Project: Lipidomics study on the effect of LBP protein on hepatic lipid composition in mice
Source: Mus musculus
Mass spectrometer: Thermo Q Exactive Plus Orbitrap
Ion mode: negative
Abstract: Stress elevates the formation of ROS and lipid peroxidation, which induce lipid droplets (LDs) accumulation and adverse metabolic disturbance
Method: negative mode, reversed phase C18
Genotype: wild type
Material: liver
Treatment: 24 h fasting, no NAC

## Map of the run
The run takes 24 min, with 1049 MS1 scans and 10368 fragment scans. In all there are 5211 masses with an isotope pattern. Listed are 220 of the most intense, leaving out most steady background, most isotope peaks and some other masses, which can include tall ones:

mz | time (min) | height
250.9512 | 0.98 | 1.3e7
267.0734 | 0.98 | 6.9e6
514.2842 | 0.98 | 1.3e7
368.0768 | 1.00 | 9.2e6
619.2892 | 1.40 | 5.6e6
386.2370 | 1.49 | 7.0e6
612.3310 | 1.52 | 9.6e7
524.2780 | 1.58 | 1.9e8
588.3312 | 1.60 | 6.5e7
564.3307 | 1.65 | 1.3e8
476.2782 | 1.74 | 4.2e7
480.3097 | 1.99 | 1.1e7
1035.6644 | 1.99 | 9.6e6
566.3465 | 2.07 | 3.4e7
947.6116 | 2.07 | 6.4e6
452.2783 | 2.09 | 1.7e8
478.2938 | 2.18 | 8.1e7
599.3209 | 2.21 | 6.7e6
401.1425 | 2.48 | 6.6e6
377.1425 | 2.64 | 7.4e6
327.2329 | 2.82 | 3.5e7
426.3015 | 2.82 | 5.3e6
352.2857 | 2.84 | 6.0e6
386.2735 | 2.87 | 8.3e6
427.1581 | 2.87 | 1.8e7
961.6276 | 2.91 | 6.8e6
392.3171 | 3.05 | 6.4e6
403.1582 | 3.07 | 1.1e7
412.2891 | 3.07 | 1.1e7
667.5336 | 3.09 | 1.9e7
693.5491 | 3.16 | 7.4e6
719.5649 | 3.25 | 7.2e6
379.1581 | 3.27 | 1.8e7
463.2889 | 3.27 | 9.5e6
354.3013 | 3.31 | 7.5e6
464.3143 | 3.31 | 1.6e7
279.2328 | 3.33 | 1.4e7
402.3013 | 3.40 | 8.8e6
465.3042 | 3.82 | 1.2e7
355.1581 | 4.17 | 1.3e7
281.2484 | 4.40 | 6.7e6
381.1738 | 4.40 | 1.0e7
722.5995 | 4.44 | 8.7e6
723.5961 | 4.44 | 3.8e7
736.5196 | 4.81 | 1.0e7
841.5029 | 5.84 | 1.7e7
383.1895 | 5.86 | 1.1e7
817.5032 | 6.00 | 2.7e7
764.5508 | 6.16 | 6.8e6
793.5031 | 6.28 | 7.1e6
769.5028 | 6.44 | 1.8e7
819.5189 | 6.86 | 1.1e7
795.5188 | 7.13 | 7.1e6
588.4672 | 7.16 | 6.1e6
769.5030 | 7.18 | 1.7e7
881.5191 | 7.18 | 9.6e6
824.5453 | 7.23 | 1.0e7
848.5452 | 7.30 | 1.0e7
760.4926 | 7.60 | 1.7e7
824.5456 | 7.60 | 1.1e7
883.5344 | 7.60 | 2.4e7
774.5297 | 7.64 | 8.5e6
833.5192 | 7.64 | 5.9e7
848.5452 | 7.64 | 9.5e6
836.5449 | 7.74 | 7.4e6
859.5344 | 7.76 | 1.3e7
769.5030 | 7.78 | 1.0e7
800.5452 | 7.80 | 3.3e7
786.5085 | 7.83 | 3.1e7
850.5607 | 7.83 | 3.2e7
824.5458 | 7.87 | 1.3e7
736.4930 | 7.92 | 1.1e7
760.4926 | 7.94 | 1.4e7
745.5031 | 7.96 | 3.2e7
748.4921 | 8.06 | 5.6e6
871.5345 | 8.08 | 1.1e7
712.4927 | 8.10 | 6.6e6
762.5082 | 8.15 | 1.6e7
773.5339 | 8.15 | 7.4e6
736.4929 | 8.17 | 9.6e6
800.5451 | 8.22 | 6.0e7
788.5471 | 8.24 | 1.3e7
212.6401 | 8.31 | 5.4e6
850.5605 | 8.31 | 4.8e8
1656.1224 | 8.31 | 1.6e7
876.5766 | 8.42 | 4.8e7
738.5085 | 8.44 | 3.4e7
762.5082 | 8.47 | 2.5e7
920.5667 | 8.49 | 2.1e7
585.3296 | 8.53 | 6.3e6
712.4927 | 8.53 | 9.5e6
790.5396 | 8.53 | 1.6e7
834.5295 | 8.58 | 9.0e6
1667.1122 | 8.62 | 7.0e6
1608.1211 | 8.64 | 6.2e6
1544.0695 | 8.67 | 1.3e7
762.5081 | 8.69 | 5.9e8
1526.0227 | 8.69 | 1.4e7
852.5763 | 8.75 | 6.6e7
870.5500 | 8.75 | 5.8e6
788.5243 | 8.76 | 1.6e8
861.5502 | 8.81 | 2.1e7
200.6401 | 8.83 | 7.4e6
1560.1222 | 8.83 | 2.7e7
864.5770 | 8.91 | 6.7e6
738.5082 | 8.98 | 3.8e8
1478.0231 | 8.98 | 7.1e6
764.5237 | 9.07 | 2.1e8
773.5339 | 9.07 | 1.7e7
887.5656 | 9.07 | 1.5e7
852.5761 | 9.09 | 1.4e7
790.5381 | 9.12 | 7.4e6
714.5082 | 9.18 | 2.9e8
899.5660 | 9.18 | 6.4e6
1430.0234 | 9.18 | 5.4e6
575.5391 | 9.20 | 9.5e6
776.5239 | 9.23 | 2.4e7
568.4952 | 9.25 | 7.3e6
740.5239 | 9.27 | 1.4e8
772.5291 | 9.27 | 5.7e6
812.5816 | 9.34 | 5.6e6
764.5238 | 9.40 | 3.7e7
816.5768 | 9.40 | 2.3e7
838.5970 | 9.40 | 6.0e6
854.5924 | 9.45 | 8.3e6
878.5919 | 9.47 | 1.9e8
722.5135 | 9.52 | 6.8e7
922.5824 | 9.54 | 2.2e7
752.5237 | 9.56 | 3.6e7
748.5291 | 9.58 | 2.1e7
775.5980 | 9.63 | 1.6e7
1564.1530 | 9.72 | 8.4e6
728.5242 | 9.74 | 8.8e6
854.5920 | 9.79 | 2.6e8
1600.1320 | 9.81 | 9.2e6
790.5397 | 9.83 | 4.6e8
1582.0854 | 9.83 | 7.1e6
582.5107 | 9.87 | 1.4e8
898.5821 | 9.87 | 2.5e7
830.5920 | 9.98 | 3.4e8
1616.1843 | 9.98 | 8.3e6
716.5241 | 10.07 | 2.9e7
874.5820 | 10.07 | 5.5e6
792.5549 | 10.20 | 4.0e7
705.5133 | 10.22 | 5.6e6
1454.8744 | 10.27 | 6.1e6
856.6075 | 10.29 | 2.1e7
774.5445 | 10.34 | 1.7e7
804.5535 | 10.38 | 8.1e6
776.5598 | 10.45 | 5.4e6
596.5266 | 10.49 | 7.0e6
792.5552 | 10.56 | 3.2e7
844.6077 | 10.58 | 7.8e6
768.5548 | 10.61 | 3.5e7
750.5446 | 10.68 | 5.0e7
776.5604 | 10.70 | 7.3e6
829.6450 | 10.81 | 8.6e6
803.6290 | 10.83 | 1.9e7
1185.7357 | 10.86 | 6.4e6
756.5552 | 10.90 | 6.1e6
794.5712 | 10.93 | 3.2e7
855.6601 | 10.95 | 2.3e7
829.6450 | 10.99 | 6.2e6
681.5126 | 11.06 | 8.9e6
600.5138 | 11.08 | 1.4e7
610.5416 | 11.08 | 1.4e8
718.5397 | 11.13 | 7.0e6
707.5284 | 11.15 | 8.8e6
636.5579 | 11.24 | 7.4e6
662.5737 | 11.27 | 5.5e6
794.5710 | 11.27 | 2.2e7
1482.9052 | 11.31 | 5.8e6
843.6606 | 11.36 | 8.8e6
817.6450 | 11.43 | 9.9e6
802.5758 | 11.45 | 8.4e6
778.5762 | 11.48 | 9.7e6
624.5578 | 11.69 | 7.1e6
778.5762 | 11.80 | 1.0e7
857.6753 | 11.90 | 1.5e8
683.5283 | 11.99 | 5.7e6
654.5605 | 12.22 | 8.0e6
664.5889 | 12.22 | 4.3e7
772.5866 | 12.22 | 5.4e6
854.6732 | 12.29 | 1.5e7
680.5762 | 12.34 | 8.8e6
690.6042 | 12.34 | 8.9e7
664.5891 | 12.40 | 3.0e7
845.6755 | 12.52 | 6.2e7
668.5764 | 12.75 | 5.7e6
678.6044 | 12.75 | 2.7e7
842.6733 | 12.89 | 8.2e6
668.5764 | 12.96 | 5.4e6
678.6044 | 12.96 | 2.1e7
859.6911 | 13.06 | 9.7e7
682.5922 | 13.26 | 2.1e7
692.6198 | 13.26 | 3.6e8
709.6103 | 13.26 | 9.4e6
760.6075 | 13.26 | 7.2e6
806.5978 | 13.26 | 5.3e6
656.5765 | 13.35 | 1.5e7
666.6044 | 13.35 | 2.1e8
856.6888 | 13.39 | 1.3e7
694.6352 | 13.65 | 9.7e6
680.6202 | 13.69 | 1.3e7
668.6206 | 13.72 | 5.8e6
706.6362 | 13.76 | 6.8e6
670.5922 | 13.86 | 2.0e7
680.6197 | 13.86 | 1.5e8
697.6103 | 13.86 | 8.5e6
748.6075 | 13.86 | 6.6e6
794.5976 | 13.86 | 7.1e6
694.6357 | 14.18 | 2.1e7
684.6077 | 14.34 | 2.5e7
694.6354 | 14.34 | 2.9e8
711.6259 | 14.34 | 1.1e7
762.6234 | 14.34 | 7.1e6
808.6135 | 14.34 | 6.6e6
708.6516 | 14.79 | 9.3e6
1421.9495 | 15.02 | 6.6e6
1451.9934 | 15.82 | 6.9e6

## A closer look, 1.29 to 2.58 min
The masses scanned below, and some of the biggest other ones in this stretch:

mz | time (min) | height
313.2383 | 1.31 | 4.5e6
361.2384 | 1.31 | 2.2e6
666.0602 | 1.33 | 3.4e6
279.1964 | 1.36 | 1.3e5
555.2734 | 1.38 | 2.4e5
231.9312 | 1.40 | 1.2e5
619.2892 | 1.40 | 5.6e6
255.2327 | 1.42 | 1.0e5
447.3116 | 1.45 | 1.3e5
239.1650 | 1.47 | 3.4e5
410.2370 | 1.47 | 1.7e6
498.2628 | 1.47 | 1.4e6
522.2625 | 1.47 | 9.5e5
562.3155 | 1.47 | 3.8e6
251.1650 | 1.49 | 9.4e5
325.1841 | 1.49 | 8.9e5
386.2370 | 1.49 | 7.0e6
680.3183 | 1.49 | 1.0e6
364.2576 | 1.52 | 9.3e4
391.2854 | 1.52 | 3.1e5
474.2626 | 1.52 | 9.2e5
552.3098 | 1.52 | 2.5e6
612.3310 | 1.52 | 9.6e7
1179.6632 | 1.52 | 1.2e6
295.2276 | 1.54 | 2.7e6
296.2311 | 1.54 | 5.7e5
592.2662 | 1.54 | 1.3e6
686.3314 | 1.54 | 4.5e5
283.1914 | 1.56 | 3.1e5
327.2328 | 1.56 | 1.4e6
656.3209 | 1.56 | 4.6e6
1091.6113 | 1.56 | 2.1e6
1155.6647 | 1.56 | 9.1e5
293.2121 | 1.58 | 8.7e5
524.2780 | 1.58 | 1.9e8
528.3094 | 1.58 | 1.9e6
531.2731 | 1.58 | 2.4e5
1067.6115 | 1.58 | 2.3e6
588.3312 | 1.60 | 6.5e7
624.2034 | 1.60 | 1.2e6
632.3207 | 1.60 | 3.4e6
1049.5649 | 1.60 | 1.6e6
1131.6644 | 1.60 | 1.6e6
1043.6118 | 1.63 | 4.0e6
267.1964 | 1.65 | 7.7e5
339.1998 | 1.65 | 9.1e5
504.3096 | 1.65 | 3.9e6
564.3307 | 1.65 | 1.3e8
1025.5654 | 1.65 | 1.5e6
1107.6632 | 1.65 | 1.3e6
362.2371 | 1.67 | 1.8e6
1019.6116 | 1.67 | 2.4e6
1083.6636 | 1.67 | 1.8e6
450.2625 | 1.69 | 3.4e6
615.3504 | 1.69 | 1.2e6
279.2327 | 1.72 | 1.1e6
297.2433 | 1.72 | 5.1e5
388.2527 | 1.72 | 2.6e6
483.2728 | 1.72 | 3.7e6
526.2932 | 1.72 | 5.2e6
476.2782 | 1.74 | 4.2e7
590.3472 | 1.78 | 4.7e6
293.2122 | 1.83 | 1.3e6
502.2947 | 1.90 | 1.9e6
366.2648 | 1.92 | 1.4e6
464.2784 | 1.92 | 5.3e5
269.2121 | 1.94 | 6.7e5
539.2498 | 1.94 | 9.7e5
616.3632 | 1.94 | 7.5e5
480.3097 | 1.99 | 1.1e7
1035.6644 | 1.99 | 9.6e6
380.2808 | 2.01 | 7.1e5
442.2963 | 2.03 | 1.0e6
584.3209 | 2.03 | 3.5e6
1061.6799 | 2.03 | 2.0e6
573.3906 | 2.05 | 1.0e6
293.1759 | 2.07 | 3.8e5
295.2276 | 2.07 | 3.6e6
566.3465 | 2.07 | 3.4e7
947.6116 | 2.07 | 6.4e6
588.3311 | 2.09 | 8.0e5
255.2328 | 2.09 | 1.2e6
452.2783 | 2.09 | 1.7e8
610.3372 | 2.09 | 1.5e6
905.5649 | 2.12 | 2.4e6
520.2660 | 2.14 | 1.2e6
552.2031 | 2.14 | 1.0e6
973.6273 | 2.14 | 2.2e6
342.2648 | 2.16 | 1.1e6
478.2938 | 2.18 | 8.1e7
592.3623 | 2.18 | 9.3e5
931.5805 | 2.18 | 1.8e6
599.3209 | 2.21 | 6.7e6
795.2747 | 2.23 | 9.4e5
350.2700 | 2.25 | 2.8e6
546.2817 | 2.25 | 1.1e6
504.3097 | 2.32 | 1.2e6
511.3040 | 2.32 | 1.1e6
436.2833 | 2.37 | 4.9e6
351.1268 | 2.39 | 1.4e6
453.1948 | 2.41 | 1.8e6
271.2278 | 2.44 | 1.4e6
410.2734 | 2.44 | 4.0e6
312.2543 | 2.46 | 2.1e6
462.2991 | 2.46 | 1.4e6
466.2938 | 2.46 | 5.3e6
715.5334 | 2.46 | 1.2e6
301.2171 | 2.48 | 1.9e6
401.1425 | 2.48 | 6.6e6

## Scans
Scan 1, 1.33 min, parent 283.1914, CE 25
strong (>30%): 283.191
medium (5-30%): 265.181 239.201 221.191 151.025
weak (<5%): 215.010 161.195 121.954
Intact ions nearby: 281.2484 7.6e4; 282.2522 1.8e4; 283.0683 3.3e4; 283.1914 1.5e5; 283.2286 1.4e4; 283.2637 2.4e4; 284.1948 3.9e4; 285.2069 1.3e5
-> Likely formula C16H28O4 ([M-H]-, ion C16H27O4-). Estimated probability 0.96.
Assigned peaks: m/z 283.191 C16H27O4- (precursor); m/z 265.181 C16H25O3-; m/z 239.201 C15H27O2-; m/z 221.191 C15H25O-

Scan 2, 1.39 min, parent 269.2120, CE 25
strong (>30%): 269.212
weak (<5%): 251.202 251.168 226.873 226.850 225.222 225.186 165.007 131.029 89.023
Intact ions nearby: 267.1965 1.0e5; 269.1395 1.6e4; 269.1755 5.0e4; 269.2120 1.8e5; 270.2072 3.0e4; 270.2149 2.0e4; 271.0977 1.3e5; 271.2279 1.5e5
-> Ion formula probably C16H29O3-. A better scan would help confirm this.

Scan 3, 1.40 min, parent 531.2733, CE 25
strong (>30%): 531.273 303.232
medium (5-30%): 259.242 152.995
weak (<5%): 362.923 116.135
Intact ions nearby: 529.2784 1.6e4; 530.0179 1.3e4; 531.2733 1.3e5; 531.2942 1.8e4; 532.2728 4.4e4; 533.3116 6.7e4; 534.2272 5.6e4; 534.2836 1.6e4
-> A weak lead: LPG 20:4, C26H45O9P, [M-H]-. Estimated probability 0.55.
Assigned peaks: m/z 531.273 C26H44O9P- (precursor); m/z 303.232 C20H31O2-; m/z 152.995 C3H6O5P-

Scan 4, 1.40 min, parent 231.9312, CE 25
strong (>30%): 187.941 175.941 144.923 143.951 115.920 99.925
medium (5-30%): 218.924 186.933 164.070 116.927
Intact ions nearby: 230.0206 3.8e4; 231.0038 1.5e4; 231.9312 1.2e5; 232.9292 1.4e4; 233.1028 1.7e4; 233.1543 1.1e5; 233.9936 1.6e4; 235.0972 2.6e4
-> Reads as inorganic or metal-containing ion. Estimated probability 0.80.

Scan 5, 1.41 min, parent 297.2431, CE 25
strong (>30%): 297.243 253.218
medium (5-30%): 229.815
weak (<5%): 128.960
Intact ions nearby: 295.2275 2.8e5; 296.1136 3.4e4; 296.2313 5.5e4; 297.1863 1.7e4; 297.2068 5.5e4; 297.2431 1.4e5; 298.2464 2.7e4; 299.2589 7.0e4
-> Ion formula probably C18H33O3-. Estimated probability 0.64.
Assigned peaks: m/z 297.243 C18H33O3- (precursor); m/z 253.218 C16H29O2-

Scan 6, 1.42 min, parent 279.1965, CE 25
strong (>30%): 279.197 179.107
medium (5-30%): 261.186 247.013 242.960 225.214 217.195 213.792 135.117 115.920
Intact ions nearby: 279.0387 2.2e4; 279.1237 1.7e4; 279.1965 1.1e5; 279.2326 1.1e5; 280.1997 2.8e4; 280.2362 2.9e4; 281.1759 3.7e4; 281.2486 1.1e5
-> Ion formula probably C17H27O3-. Another ion of the same compound would help confirm this. The spectrum may be mixed.

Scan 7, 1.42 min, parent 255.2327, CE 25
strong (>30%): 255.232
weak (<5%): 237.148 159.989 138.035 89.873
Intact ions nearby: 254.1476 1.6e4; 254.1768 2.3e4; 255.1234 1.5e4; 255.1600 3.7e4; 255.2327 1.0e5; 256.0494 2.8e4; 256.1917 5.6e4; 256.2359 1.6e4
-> Ion formula probably C16H31O2-. May be an in-source fragment.

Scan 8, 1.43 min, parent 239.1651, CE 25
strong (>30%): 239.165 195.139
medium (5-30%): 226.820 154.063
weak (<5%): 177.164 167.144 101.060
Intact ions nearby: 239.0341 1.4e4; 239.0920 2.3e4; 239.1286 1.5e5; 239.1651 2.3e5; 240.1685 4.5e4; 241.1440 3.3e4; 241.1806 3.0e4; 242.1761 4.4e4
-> Likely formula C14H24O3 ([M-H]-, ion C14H23O3-). Estimated probability 0.80.
Assigned peaks: m/z 239.165 C14H23O3- (precursor); m/z 195.139 C12H19O2-; m/z 167.144 C11H19O-; m/z 154.063 C8H10O3-•; m/z 101.060 C5H9O2-
Ranked candidates for C14H24O3 [M-H]-: 4-hydroxy-5-methyl-3-nonylideneoxolan-2-one, CCCCCCCCC=C1C(=O)OC(C)C1O: 0.12; not listed: 0.88

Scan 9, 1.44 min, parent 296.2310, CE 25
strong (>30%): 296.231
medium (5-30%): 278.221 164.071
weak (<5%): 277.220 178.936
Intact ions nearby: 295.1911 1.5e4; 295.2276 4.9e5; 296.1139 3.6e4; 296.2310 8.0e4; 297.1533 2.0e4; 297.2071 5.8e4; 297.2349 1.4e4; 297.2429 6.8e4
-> Ion formula probably C18H31O3-. The selected precursor is its M+1 isotope peak.

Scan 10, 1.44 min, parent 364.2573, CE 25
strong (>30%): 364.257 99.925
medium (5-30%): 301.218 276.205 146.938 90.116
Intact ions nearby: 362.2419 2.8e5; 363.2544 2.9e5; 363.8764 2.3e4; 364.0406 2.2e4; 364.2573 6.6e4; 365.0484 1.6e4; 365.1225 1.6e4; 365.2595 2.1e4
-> Ion formula C22H35O4-; adduct and structure open. The selected precursor is its M+1 isotope peak.

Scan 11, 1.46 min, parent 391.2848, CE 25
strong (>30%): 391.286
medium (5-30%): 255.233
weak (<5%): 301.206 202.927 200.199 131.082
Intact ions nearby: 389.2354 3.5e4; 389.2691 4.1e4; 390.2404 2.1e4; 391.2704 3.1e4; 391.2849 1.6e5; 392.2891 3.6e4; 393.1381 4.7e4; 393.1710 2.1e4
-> Ion formula probably C24H39O4-. A better scan would help confirm this. Estimated probability 0.83.
Assigned peaks: m/z 391.286 C24H39O4- (precursor); m/z 255.233 C16H31O2-

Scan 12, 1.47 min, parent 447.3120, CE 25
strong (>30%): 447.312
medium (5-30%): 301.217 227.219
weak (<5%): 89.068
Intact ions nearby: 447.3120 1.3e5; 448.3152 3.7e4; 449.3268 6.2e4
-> Ion formula probably C27H43O5-.

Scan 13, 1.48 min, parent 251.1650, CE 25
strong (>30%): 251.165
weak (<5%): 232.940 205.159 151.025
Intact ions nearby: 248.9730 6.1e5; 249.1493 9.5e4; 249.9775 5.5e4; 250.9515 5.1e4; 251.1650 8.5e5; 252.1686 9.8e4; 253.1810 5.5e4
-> Ion formula probably C15H23O3-. Estimated probability 0.54.
Assigned peaks: m/z 251.165 C15H23O3- (precursor); m/z 205.159 C14H21O-

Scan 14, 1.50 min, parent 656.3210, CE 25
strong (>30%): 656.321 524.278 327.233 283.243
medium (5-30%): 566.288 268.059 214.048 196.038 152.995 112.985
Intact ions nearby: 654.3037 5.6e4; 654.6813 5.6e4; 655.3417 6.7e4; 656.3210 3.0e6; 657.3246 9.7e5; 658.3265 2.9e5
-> Ion formula probably C30H52NNaO11P-. Another ion of the same compound would help confirm this. Estimated probability 0.56.
Assigned peaks: m/z 656.321 C30H52NNaO11P- (precursor); m/z 566.288 C29H45NO8P-; m/z 524.278 C27H43NO7P-; m/z 327.233 C22H31O2-; m/z 283.243 C21H31-; m/z 112.985 C2H2NaO4-

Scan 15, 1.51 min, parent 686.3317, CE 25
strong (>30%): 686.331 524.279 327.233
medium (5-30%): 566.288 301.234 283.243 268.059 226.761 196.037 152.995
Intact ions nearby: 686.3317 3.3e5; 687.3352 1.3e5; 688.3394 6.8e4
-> Ion formula probably C33H53NO12P-. Estimated probability 0.69.
Assigned peaks: m/z 686.331 C33H53NO12P- (precursor); m/z 566.288 C29H45NO8P-; m/z 524.279 C27H43NO7P-; m/z 327.233 C22H31O2-; m/z 283.243 C21H31-; m/z 268.059 C8H15NO7P-; m/z 196.037 C5H11NO5P-; m/z 152.995 C3H6O5P-
Ranked candidates for C33H54NO12P [M-H]-: CCC=CCC=CCC=CCC=CCC=CCC=CCCC(=O)OCC(O)COP(=O)(O)OCCNCC1(O)OCC(O)C(O)C1O: 0.32; CCC=CCC=CCC=CCC=CCC=CCC=CCCC(=O)OC(CO)COP(=O)(O)OCCNCC1(O)OCC(O)C(O)C1O: 0.27; not listed: 0.41

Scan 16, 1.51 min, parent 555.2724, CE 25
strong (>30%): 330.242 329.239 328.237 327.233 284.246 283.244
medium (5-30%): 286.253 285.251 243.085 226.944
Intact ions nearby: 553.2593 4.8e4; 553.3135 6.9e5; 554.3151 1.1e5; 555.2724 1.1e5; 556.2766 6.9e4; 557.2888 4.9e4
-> Likely formula C28H45O9P ([M-H]-, ion C28H44O9P-).

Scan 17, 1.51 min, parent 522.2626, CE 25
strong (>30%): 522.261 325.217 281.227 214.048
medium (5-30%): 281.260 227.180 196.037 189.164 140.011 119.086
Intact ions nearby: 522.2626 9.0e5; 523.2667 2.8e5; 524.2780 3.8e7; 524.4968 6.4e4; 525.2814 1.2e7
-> A weak lead: LPE 22:7, C27H42NO7P, [M-H]-. Estimated probability 0.57.
Assigned peaks: m/z 522.261 C27H41NO7P- (precursor); m/z 325.217 C22H29O2-; m/z 281.227 C21H29-; m/z 227.180 C17H23-; m/z 214.048 C5H13NO6P-; m/z 196.037 C5H11NO5P-; m/z 189.164 C14H21-; m/z 140.011 C2H7NO4P-; m/z 119.086 C9H11-

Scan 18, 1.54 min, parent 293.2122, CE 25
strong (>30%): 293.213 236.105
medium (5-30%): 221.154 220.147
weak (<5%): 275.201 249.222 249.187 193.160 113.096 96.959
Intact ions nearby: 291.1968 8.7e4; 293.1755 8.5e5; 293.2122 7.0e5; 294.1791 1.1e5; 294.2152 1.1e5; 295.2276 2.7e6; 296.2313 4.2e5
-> Likely formula C18H30O3 ([M-H]-, ion C18H29O3-). The spectrum may be mixed.

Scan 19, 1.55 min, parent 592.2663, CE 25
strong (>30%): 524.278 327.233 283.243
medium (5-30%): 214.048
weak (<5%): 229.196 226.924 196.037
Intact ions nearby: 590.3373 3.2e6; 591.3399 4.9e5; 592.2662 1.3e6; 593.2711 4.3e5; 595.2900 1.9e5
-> A weak lead: LPE 22:6, C27H44NO7P, [M-H+HCOONa]-. Another ion of the same compound would help confirm this. Estimated probability 0.69.
Assigned peaks: m/z 524.278 C27H43NO7P-; m/z 327.233 C22H31O2-; m/z 283.243 C21H31-; m/z 229.196 C17H25-

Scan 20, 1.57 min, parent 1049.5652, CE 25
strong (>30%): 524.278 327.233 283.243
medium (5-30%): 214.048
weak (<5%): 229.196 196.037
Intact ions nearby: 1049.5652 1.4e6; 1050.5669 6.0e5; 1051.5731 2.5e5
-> Ion formula probably C54H87N2O14P2-. Estimated probability 0.80. Class: Glycerophospholipids.
Assigned peaks: m/z 214.048 C5H13NO6P-

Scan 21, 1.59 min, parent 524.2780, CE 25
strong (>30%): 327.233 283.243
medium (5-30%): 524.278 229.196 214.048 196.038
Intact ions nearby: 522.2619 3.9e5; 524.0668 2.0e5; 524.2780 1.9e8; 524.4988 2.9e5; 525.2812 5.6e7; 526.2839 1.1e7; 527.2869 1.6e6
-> Comes out with scan 19, and the two masses fit one molecule, C27H44NO7P, as [M-H+HCOONa]- there and [M-H]- here. lysophosphatidylethanolamine; LPE 22:6; C27H44NO7P; [M-H]-.
Assigned peaks: m/z 524.278 C27H43NO7P- (precursor); m/z 327.233 C22H31O2-; m/z 283.243 C21H31-; m/z 229.196 C17H25-; m/z 214.048 C5H13NO6P-; m/z 196.038 C5H11NO5P-

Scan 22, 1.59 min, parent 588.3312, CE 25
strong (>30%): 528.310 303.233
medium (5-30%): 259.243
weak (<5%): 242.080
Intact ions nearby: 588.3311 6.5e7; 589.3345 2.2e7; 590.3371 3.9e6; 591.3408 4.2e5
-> LPC 20:4, C28H50NO7P, [M+HCOO]-; lysophosphatidylcholine by its class-specific fragments.
Assigned peaks: m/z 528.310 C27H47NO7P-; m/z 303.233 C20H31O2-; m/z 259.243 C19H31-; m/z 242.080 C7H17NO6P-

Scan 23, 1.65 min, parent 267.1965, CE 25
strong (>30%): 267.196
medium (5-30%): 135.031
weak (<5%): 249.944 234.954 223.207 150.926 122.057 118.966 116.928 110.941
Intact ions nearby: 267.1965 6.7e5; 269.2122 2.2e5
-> Ion formula probably C16H27O3-. A better scan would help confirm this.

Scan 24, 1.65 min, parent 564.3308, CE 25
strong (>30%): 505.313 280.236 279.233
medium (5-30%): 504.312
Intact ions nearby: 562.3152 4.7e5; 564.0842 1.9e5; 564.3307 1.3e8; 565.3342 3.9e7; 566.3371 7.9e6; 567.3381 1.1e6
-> Level 3: LPC 18:2 | C26H50NO7P | [M+HCOO]-.
Assigned peaks: m/z 279.233 C18H31O2-

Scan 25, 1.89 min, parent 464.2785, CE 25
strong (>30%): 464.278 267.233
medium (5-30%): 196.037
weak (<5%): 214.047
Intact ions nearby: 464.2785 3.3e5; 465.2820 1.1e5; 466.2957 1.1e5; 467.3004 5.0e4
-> Level 3: LPE 17:1 | C22H44NO7P | [M-H]-. The chain is known only by its carbons and double bonds.
Assigned peaks: m/z 464.278 C22H43NO7P- (precursor); m/z 267.233 C17H31O2-; m/z 196.037 C5H11NO5P-

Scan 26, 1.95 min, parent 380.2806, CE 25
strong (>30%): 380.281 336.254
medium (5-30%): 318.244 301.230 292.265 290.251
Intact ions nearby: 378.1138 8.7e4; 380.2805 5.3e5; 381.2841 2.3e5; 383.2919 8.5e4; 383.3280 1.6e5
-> Likely formula C22H39NO4 ([M-H]-, ion C22H38NO4-). Estimated probability 0.99.
Assigned peaks: m/z 380.281 C22H38NO4- (precursor); m/z 336.254 C20H34NO3-; m/z 318.244 C20H32NO2-; m/z 292.265 C19H34NO-

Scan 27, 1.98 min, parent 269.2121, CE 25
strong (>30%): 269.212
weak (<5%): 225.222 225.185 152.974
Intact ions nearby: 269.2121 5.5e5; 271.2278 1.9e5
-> Ion formula C16H29O3-; adduct and structure open. May be an in-source fragment. Estimated probability 0.98.
Assigned peaks: m/z 269.212 C16H29O3- (precursor); m/z 225.222 C15H29O-; m/z 225.185 C14H25O2-

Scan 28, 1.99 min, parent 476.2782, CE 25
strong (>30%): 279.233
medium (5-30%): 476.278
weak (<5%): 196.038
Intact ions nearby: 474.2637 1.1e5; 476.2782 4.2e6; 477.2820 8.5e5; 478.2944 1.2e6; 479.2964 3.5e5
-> Likely formula C23H44NO7P ([M-H]-, ion C23H43NO7P-). Estimated probability 1.00.
Assigned peaks: m/z 476.278 C23H43NO7P- (precursor); m/z 279.233 C18H31O2-; m/z 196.038 C5H11NO5P-

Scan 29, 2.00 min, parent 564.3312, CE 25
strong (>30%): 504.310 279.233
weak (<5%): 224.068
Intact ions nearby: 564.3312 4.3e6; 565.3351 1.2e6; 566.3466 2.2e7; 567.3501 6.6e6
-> [M+HCOO]- of LPC 18:2, C26H50NO7P (rule-based lipid annotation). Double-bond position and branching are not determined.
Assigned peaks: m/z 504.310 C25H47NO7P-; m/z 279.233 C18H31O2-

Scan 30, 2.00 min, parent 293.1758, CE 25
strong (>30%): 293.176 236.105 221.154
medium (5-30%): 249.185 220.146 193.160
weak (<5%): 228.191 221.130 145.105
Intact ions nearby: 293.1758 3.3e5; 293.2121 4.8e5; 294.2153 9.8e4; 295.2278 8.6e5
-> Likely formula C17H26O4 ([M-H]-, ion C17H25O4-). Estimated probability 0.97.
Assigned peaks: m/z 293.176 C17H25O4- (precursor); m/z 249.185 C16H25O2-; m/z 236.105 C13H16O4-•; m/z 221.154 C14H21O2-; m/z 220.146 C14H20O2-•; m/z 193.160 C13H21O-
Ranked candidates for C17H26O4 [M-H]-: CC(C)(C)C1=CC(O)(CCC(=O)O)C=C(C(C)(C)C)C1=O: 0.36; CCOC(=O)C1=CC(O)(C(C)(C)C)C(=O)C(C(C)(C)C)=C1: 0.04; (3,5-ditert-butyl-4-hydroxyphenyl) 3-hydroxypropanoate, CC(C)(C)c1cc(OC(=O)CCO)cc(C(C)(C)C)c1O: 0.04; not listed: 0.56

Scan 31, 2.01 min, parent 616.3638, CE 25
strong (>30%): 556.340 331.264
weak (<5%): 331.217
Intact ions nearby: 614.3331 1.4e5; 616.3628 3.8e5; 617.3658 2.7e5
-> [M+HCOO]- of LPC 22:4, C30H54NO7P (rule-based lipid annotation). The chain is known only by its carbons and double bonds.
Assigned peaks: m/z 556.340 C29H51NO7P-; m/z 331.264 C22H35O2-

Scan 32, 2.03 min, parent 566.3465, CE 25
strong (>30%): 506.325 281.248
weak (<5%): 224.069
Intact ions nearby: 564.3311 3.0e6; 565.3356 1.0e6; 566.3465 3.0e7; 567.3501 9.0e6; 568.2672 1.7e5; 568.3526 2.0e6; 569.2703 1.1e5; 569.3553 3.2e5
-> Likely formula C26H52NO7P ([M+HCOO]-, ion C27H53NO9P-). Estimated probability 0.99.
Assigned peaks: m/z 506.325 C25H49NO7P-; m/z 281.248 C18H33O2-; m/z 224.069 C7H15NO5P-

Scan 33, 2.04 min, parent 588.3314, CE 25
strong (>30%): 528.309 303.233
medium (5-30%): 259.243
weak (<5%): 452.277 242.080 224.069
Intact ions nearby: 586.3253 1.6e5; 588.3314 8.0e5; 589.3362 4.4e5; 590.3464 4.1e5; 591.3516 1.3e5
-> Fragments are those of a lysophosphatidylcholine. Mass fits LPC 20:4, C28H50NO7P, as [M+HCOO]-. Double-bond position and branching are not determined.
Assigned peaks: m/z 528.309 C27H47NO7P-; m/z 452.277 C21H43NO7P-; m/z 303.233 C20H31O2-; m/z 259.243 C19H31-; m/z 242.080 C7H17NO6P-

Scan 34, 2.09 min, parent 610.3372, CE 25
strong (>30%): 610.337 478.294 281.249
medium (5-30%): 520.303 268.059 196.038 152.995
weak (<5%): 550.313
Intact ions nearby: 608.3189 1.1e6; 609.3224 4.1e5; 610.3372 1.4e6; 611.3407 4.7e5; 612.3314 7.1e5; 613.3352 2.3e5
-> Ion formula C28H53NO11P-; adduct and structure open. Estimated probability 0.93.
Assigned peaks: m/z 610.337 C28H53NO11P- (precursor); m/z 520.303 C25H47NO8P-; m/z 478.294 C23H45NO7P-; m/z 281.249 C18H33O2-; m/z 268.059 C8H15NO7P-; m/z 196.038 C5H11NO5P-; m/z 152.995 C3H6O5P-

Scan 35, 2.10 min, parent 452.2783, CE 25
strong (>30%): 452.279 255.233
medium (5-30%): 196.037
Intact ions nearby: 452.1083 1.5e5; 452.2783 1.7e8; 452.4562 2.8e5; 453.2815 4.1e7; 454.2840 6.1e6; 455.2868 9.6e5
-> Level 3: LPE 16:0 | C21H44NO7P | [M-H]-.
Assigned peaks: m/z 452.279 C21H43NO7P- (precursor); m/z 255.233 C16H31O2-; m/z 196.037 C5H11NO5P-

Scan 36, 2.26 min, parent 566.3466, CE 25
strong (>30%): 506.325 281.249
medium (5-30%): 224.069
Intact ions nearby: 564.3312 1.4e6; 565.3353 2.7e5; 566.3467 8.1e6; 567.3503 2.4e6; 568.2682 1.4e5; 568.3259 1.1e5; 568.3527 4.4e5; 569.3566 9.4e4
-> lysophosphatidylcholine; LPC 18:1; C26H52NO7P; [M+HCOO]-.
Assigned peaks: m/z 506.325 C25H49NO7P-; m/z 281.249 C18H33O2-; m/z 224.069 C7H15NO5P-

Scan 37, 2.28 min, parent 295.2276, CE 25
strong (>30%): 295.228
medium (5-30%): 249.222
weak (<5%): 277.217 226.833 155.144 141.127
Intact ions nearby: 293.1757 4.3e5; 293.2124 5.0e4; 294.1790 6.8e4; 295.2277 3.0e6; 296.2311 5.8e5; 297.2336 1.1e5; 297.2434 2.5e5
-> Ion formula C18H31O3-; adduct and structure open. Estimated probability 0.99.
Assigned peaks: m/z 295.228 C18H31O3- (precursor); m/z 277.217 C18H29O2-; m/z 249.222 C17H29O-; m/z 155.144 C10H19O-; m/z 141.127 C9H17O-

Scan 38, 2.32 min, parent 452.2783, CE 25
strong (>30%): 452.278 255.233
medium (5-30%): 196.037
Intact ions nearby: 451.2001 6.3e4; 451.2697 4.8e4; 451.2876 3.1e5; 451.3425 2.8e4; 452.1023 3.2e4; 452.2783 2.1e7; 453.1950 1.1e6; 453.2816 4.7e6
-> Level 3: LPE 16:0 | C21H44NO7P | [M-H]-.
Assigned peaks: m/z 452.278 C21H43NO7P- (precursor); m/z 255.233 C16H31O2-; m/z 196.037 C5H11NO5P-

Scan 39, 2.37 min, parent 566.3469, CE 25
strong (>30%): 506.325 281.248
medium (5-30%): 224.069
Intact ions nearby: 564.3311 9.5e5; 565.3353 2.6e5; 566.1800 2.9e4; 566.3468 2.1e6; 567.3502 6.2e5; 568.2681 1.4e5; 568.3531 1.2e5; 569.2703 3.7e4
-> Fragments are those of a lysophosphatidylcholine. Mass fits LPC 18:1, C26H52NO7P, as [M+HCOO]-. Double-bond position and branching are not determined.
Assigned peaks: m/z 506.325 C25H49NO7P-; m/z 281.248 C18H33O2-; m/z 224.069 C7H15NO5P-

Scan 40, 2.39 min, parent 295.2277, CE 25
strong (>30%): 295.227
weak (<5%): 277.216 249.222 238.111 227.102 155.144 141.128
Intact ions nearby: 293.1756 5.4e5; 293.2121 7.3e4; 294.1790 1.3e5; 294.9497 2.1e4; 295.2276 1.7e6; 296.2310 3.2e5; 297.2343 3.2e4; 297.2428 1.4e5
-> Ion formula C18H31O3-; adduct and structure open. Estimated probability 0.99.
Assigned peaks: m/z 295.227 C18H31O3- (precursor); m/z 277.216 C18H29O2-; m/z 249.222 C17H29O-; m/z 155.144 C10H19O-; m/z 141.128 C9H17O-

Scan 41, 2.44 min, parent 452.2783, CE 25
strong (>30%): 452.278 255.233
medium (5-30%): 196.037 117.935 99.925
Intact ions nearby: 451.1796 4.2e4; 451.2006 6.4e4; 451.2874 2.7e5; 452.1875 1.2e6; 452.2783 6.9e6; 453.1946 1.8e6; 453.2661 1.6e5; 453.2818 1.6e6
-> [M-H]- of LPE 16:0, C21H44NO7P (rule-based lipid annotation).
Assigned peaks: m/z 452.278 C21H43NO7P- (precursor); m/z 255.233 C16H31O2-; m/z 196.037 C5H11NO5P-

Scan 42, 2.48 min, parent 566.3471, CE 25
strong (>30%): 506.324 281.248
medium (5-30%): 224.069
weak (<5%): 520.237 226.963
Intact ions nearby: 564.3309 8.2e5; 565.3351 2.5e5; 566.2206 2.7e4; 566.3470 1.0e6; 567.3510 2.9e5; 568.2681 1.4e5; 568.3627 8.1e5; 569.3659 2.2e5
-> Lipid: LPC 18:1 (C26H52NO7P, [M+HCOO]-).
Assigned peaks: m/z 506.324 C25H49NO7P-; m/z 281.248 C18H33O2-; m/z 224.069 C7H15NO5P-

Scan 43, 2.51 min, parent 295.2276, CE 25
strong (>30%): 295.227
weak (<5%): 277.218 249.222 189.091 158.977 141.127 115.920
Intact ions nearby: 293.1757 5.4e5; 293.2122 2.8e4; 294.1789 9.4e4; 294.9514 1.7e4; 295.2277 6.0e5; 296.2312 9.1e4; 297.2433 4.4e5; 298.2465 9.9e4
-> Ion formula C18H31O3-; adduct and structure open.

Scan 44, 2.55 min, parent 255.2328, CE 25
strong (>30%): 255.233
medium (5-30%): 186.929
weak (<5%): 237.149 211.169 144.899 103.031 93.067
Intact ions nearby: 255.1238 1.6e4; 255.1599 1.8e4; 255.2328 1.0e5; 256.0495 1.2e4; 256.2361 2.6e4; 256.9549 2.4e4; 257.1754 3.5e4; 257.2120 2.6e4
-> This mass peaks at the same time as that of scan 35, whose fragments include this mass, so it may be a piece broken off in the ion source. Going by this scan only: Ion formula probably C16H31O2-. A better scan would help confirm this.

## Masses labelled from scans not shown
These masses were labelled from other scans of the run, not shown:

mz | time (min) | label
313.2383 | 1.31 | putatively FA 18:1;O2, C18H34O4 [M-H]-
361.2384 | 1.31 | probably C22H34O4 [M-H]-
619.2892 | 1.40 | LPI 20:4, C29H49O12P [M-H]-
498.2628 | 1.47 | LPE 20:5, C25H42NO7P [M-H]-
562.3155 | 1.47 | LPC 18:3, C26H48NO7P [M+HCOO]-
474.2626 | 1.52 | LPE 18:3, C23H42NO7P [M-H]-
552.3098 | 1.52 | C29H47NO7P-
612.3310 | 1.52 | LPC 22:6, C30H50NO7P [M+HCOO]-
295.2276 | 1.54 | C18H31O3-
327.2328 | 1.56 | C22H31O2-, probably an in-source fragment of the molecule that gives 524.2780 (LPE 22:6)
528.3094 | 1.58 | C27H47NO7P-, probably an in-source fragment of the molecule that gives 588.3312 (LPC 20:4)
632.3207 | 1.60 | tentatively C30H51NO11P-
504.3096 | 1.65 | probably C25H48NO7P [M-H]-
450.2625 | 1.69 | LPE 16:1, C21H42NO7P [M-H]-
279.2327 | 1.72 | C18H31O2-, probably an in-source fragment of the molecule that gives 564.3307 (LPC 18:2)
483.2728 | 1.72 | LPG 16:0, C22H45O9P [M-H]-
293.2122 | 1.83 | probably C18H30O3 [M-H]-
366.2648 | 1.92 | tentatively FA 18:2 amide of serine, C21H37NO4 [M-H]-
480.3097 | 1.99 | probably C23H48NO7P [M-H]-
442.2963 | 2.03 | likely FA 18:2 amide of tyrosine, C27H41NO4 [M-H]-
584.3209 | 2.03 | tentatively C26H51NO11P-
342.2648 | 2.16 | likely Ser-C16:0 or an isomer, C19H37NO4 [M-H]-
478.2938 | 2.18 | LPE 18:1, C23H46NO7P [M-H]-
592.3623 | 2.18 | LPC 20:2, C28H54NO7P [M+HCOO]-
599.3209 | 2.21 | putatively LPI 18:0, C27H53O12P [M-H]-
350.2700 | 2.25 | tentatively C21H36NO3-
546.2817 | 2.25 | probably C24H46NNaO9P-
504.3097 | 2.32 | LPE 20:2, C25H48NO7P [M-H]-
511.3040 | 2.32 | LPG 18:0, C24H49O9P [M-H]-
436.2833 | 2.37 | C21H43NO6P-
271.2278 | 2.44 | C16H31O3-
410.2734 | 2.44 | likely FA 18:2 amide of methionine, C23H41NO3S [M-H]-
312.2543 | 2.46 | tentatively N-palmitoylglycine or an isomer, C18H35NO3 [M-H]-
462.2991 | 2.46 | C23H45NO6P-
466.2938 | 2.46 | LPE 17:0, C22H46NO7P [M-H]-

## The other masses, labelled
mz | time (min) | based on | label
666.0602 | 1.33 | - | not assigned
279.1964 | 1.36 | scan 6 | tentatively C17H27O3- (the spectrum may be mixed)
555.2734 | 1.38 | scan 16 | probably C28H45O9P [M-H]-
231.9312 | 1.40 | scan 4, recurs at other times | probably an inorganic or metal-containing ion (perhaps background, or a peak's tail)
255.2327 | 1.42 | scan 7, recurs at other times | tentatively C16H31O2- (perhaps background, or a peak's tail)
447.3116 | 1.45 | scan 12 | tentatively C27H43O5-
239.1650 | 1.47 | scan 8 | probably C14H24O3 [M-H]-
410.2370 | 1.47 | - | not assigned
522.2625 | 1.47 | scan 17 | tentatively LPE 22:7, C27H42NO7P [M-H]-
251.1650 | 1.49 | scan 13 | tentatively C15H23O3-
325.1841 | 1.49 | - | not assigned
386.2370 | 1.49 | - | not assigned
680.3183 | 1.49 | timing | probably [M+HCOO+HCOONa]- of the molecule that gives 612.3310 (LPC 22:6)
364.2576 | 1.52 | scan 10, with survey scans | probably an isotope peak of 363.2546
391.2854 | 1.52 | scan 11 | tentatively C24H39O4-
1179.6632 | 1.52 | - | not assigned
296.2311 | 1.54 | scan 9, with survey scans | probably an isotope peak of 295.2276
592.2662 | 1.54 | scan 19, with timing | probably [M-H+HCOONa]- of the molecule that gives 524.2780 (LPE 22:6)
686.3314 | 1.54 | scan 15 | tentatively C33H53NO12P-
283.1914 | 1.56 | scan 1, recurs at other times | probably C16H28O4 [M-H]- (perhaps background, or a peak's tail)
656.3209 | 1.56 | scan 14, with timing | probably [M+HCOO+HCOONa]- of the molecule that gives 588.3312 (LPC 20:4)
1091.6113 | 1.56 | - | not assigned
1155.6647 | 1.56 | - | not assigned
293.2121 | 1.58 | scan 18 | probably C18H30O3 [M-H]- (the spectrum may be mixed)
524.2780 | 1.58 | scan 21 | LPE 22:6, C27H44NO7P [M-H]-
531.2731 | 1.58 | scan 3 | tentatively LPG 20:4, C26H45O9P [M-H]-
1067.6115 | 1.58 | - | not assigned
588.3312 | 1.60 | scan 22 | LPC 20:4, C28H50NO7P [M+HCOO]-
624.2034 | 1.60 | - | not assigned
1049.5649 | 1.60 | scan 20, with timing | probably [2M-H]- of the molecule that gives 524.2780 (LPE 22:6)
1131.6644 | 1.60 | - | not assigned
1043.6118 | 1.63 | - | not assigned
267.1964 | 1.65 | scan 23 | tentatively C16H27O3-
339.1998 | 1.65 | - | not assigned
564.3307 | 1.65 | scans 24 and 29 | LPC 18:2, C26H50NO7P [M+HCOO]-
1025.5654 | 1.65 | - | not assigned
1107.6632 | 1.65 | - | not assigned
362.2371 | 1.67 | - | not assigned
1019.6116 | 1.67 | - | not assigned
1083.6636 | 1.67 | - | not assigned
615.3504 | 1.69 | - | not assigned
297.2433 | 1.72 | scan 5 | tentatively C18H33O3-
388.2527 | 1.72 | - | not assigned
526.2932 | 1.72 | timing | probably [M+Na-2H]- of the molecule that gives 504.3096 (C25H48NO7P)
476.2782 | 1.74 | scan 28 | probably C23H44NO7P [M-H]-
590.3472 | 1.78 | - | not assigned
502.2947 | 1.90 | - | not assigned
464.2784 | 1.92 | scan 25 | LPE 17:1, C22H44NO7P [M-H]-
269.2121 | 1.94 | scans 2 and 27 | tentatively C16H29O3-
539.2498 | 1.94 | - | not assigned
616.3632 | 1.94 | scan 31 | LPC 22:4, C30H54NO7P [M+HCOO]-
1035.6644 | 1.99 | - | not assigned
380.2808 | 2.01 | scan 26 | probably C22H39NO4 [M-H]-
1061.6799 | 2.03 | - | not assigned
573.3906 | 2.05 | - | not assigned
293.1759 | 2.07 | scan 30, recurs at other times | probably C17H26O4 [M-H]- (perhaps background, or a peak's tail)
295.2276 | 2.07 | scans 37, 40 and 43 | C18H31O3-
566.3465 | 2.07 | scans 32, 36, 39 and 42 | LPC 18:1, C26H52NO7P [M+HCOO]-
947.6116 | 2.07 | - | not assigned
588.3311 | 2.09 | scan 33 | LPC 20:4, C28H50NO7P [M+HCOO]-
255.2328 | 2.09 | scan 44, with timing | C16H31O2-, probably an in-source fragment of the molecule that gives 452.2783 (LPE 16:0)
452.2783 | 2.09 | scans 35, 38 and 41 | LPE 16:0, C21H44NO7P [M-H]-
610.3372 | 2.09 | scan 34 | C28H53NO11P-
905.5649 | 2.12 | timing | probably [2M-H]- of the molecule that gives 452.2783 (LPE 16:0)
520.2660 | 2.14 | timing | probably [M-H+HCOONa]- of the molecule that gives 452.2783 (LPE 16:0)
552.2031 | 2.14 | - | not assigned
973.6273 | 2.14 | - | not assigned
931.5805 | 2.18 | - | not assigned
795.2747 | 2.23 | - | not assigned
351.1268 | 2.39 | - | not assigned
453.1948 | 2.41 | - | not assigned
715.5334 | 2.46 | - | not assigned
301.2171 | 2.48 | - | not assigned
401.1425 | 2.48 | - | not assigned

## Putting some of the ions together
- At 1.52 min, 2 masses probably come from one molecule, LPC 22:6 (C30H50NO7P): 612.3310 [M+HCOO]- and 680.3183 [M+HCOO+HCOONa]-.
- At 1.58 min, 4 masses probably come from one molecule, LPE 22:6 (C27H44NO7P): 524.2780 [M-H]-, 592.2662 [M-H+HCOONa]-, 1049.5649 [2M-H]- and 327.2328 fragment.
- At 1.60 min, 3 masses probably come from one molecule, LPC 20:4 (C28H50NO7P): 588.3312 [M+HCOO]-, 656.3209 [M+HCOO+HCOONa]- and 528.3094 fragment.
- At 1.65 min, 2 masses probably come from one molecule, LPC 18:2 (C26H50NO7P): 564.3307 [M+HCOO]- and 279.2327 fragment.
- At 1.65 min, 2 masses probably come from one molecule, C25H48NO7P: 504.3096 [M-H]- and 526.2932 [M+Na-2H]-.
- At 2.09 min, 4 masses probably come from one molecule, LPE 16:0 (C21H44NO7P): 452.2783 [M-H]-, 520.2660 [M-H+HCOONa]-, 905.5649 [2M-H]- and 255.2328 fragment.